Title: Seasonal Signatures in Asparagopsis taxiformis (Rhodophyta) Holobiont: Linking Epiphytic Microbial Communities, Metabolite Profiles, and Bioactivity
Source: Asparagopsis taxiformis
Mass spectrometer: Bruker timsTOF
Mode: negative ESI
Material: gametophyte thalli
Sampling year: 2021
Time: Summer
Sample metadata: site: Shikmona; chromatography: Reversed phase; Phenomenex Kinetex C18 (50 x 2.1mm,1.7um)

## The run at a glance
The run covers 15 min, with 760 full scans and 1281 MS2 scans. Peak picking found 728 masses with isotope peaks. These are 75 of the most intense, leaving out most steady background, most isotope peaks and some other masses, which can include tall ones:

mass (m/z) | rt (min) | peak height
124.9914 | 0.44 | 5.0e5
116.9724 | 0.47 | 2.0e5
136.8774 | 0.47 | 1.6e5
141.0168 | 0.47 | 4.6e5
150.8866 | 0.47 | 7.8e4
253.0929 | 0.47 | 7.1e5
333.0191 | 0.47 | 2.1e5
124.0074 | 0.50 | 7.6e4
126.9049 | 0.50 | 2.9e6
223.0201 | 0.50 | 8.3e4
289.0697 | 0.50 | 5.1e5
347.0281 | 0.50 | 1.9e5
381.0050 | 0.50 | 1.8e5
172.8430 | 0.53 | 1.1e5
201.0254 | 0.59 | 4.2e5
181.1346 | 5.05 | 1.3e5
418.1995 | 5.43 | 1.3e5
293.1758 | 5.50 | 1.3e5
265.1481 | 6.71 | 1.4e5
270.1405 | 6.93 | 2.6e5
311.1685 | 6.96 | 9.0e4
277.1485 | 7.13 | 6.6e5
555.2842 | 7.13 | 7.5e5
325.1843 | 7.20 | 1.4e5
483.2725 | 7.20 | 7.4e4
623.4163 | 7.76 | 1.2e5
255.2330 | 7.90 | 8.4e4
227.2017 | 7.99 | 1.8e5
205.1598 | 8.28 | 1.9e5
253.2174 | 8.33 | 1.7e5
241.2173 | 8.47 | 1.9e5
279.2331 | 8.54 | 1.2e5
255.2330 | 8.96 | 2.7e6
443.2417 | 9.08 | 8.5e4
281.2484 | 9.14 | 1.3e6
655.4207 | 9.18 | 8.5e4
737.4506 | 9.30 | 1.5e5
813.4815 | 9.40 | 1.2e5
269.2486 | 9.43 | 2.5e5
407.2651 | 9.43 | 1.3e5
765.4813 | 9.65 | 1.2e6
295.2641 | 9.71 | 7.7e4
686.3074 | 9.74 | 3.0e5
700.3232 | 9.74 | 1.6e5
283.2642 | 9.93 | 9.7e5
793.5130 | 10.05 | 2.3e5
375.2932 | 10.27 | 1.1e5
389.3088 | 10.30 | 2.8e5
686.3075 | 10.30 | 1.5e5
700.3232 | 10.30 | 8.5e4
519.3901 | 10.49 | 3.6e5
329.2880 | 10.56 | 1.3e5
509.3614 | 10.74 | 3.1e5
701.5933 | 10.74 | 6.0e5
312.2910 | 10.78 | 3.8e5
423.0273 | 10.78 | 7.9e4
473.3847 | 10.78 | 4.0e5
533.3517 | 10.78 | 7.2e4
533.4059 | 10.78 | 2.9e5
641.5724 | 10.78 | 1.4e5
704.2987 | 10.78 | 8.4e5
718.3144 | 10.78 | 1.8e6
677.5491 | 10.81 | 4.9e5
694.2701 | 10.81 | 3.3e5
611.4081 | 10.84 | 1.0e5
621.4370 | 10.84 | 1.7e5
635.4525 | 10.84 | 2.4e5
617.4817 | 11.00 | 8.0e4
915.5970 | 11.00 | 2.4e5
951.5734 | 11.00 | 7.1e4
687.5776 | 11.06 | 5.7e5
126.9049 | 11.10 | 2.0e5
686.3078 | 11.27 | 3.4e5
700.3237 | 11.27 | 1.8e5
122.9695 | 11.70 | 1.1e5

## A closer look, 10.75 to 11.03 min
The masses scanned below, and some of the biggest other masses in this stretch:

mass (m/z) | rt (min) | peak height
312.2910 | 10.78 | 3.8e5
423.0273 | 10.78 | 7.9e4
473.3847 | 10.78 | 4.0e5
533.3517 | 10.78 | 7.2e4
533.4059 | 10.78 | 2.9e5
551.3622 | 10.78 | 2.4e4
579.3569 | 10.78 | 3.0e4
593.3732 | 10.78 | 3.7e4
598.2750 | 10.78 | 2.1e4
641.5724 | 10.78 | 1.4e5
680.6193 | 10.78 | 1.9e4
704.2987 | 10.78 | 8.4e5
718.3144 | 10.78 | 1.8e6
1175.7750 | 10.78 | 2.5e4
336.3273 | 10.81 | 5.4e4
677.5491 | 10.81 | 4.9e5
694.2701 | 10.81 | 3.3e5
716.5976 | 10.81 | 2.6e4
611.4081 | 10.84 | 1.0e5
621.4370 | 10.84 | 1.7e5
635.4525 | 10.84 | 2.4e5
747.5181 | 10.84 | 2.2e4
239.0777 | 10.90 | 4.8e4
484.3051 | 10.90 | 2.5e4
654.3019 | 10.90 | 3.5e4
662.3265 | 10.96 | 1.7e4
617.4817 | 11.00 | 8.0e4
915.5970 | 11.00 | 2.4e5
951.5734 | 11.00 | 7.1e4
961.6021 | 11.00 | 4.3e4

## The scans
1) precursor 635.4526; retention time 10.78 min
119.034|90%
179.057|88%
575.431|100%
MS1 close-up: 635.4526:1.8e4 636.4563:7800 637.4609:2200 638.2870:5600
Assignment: [M+CH3COO]- of C35H60O6; a weak lead is Daucosterol, CCC(CCC(C)C1CCC2C3CC=C4CC(OC5OC(CO)C(O)C(O)C5O)CCC4(C)C3CCC12C)C(C)C or something close to it. Confidence 0.51. Likely class: Steroids and steroid derivatives.
Peak assignments: m/z 119.034 C4H7O4-; m/z 179.057 C6H11O6-; m/z 575.431 C35H59O6- loss of C2H4O2

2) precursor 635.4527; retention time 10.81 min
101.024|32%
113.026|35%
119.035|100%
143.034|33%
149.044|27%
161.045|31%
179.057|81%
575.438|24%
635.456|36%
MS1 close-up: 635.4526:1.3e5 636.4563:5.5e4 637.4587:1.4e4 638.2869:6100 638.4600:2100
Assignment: [M+CH3COO]- of C35H60O6; probably Daucosterol, CCC(CCC(C)C1CCC2C3CC=C4CC(OC5OC(CO)C(O)C(O)C5O)CCC4(C)C3CCC12C)C(C)C or a near isomer. Confidence 0.70. Likely class: Steroids and steroid derivatives.
Possible structures for C35H60O6 [M+CH3COO]- (probability): Daucosterol, CCC(CCC(C)C1CCC2C3CC=C4CC(OC5OC(CO)C(O)C(O)C5O)CCC4(C)C3CCC12C)C(C)C: 0.38; CCC(CCC(C)C1CCC2C3CC=C4CC(OC5OC(CO)C(O)C(O)C5O)CCC4(C)C3CC(C)C12)C(C)C: 0.04; CCC(CCC(C)C1CCC2(C)C3CC=C4CC(OC5OC(CO)C(O)C(O)C5O)CCC4C3CCC12C)C(C)C: 0.03; not listed: 0.55
Peak assignments: m/z 101.024 C4H5O3-; m/z 119.035 C4H7O4-; m/z 161.045 C6H9O5-; m/z 179.057 C6H11O6-; m/z 635.456 C37H63O8- precursor

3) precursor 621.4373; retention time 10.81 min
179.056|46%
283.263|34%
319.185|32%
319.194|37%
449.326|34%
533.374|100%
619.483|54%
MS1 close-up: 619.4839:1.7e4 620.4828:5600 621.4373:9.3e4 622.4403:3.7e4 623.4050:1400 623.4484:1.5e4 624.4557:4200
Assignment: Appears at about the same time as scan 2, and together they fit one molecule, C35H60O6, as [M+CH3COO]- there and [M+HCOO]- here. So this ion is probably C36H61O8-.

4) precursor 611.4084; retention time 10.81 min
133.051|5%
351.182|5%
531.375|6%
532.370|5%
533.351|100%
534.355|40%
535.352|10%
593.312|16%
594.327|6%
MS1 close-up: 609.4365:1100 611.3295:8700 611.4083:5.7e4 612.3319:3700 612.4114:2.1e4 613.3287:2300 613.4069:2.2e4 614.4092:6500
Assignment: Appears at about the same time as scan 2, and the two masses fit one molecule, C35H60O6, as [M+CH3COO]- there and [M+Cl]- here. So this ion is probably C35H60ClO6-.

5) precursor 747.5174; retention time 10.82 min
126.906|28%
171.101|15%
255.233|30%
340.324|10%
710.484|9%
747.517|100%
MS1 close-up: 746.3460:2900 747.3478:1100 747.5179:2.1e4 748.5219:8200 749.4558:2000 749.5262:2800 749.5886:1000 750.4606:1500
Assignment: Composition C40H76O10P-; not identified further. A better scan would help confirm this.

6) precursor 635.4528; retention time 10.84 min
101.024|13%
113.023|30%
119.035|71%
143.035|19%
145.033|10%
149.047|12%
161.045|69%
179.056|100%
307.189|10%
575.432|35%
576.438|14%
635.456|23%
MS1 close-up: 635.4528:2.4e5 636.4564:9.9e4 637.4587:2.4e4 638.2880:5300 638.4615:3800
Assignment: [M+CH3COO]- of C35H60O6; probably Daucosterol, CCC(CCC(C)C1CCC2C3CC=C4CC(OC5OC(CO)C(O)C(O)C5O)CCC4(C)C3CCC12C)C(C)C or a near isomer. Confidence 0.70.
Possible structures for C35H60O6 [M+CH3COO]- (probability): Daucosterol, CCC(CCC(C)C1CCC2C3CC=C4CC(OC5OC(CO)C(O)C(O)C5O)CCC4(C)C3CCC12C)C(C)C: 0.38; CCC(CCC(C)C1CCC2C3CC=C4CC(OC5OC(CO)C(O)C(O)C5O)CCC4(C)C3CC(C)C12)C(C)C: 0.04; CCC(CCC(C)C1CCC2(C)C3CC=C4CC(OC5OC(CO)C(O)C(O)C5O)CCC4C3CCC12C)C(C)C: 0.03; not listed: 0.55
Peak assignments: m/z 101.024 C4H5O3-; m/z 119.035 C4H7O4-; m/z 143.035 C6H7O4-; m/z 149.047 C5H9O5-; m/z 161.045 C6H9O5-; m/z 179.056 C6H11O6-; m/z 575.432 C35H59O6- loss of C2H4O2; m/z 635.456 C37H63O8- precursor

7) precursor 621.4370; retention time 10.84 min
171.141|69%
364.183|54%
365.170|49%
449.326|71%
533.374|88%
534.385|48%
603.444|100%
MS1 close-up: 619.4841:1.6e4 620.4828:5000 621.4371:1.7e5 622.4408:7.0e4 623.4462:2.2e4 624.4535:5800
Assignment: Elutes with scan 2, and together they fit one molecule, C35H60O6, as [M+CH3COO]- there and [M+HCOO]- here. The ion is then C36H61O8-.

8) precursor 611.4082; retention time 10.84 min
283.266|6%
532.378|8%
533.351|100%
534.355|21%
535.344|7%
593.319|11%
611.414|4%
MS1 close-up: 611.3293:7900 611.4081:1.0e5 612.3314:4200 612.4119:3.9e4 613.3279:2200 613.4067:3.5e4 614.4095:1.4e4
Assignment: Elutes with scan 2, and together they fit one molecule, C35H60O6, as [M+CH3COO]- there and [M+Cl]- here. That would make the ion C35H60ClO6-.

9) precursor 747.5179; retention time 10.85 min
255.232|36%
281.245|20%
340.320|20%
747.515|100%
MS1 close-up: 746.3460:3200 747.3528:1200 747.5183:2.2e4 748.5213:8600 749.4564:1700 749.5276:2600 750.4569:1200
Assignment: Composition C40H76O10P-; not identified further. A better scan would help confirm this.

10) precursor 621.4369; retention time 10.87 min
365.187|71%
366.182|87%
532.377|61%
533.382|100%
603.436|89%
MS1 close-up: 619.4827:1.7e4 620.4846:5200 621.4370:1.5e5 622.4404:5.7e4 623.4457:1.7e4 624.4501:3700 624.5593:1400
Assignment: Appears at about the same time as scan 2, and together they fit one molecule, C35H60O6, as [M+CH3COO]- there and [M+HCOO]- here. So this ion is probably C36H61O8-.

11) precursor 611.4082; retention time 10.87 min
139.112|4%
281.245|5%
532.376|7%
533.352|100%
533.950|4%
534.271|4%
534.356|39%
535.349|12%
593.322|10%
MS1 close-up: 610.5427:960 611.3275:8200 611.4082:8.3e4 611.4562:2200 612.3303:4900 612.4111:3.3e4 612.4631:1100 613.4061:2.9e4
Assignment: Elutes with scan 2, and together they fit one molecule, C35H60O6, as [M+CH3COO]- there and [M+Cl]- here. That would make the ion C35H60ClO6-.

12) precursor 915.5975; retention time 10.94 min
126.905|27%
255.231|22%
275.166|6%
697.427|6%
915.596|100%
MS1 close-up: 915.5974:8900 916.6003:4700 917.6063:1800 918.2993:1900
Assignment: Best ion formula, uncertain: C56H83O10-. A better scan would help confirm this.

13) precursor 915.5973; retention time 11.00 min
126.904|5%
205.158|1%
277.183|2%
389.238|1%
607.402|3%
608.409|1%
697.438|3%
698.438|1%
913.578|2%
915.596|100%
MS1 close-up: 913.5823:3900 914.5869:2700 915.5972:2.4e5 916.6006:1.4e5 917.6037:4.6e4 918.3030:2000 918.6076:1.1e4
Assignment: Best ion formula, uncertain: C56H83O10-. A better scan would help confirm this.

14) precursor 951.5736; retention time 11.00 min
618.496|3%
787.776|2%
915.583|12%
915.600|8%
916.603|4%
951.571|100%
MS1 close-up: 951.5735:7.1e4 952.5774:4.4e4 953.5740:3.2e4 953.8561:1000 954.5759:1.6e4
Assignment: Comes out with scan 12, and the two masses fit one molecule, C56H84O10, as [M-H]- there and [M+Cl]- here. So this ion is probably C56H84ClO10-.

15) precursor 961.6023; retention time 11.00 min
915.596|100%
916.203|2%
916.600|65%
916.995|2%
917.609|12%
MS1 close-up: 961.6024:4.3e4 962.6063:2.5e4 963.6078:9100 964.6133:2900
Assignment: Appears at about the same time as scan 12, and the two masses fit one molecule, C56H84O10, as [M-H]- there and [M+HCOO]- here. From this scan alone: Best ion formula, uncertain: C50H90O15P-. Confidence 0.59.
Peak assignments: m/z 915.596 C49H88O13P- loss of CH2O2

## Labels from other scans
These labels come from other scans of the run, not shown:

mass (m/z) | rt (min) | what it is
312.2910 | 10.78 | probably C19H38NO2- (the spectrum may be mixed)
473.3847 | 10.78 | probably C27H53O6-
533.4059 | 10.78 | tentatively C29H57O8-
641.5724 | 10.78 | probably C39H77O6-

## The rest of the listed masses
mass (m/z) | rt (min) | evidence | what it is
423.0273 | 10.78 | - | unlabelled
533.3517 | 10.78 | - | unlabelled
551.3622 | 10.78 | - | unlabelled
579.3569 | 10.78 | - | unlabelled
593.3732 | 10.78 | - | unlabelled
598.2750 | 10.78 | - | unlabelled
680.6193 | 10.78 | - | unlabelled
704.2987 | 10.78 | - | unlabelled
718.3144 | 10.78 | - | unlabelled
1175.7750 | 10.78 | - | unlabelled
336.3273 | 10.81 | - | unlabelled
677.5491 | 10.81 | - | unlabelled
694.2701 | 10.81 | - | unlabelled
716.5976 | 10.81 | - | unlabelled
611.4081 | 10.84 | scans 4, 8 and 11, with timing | probably [M+Cl]- of the molecule that gives 635.4525 (likely Daucosterol or an isomer)
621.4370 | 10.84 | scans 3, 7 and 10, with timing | probably [M+HCOO]- of the molecule that gives 635.4525 (likely Daucosterol or an isomer)
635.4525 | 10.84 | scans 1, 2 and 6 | likely Daucosterol or an isomer, C35H60O6 [M+CH3COO]-
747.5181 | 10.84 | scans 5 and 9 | probably C40H76O10P-
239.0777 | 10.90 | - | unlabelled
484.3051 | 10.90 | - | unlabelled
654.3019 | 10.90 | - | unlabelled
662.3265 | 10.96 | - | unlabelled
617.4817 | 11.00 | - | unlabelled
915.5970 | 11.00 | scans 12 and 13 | tentatively C56H83O10-, which with 951.5734 fits [M-H]- of C56H84O10
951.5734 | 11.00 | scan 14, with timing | probably [M+Cl]- of the molecule that gives 915.5970 (tentatively C56H84O10)
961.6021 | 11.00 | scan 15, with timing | tentatively C50H90O15P-, though it may just be [M+HCOO]- of the molecule that gives 915.5970 (tentatively C56H84O10)

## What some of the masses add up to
- At 10.84 min, 3 masses probably come from one molecule, likely Daucosterol or an isomer (C35H60O6): 635.4525 [M+CH3COO]-, 621.4370 [M+HCOO]- and 611.4081 [M+Cl]-.
- At 11.00 min, 2 masses probably come from one molecule, C56H84O10: 915.5970 [M-H]- and 951.5734 [M+Cl]-.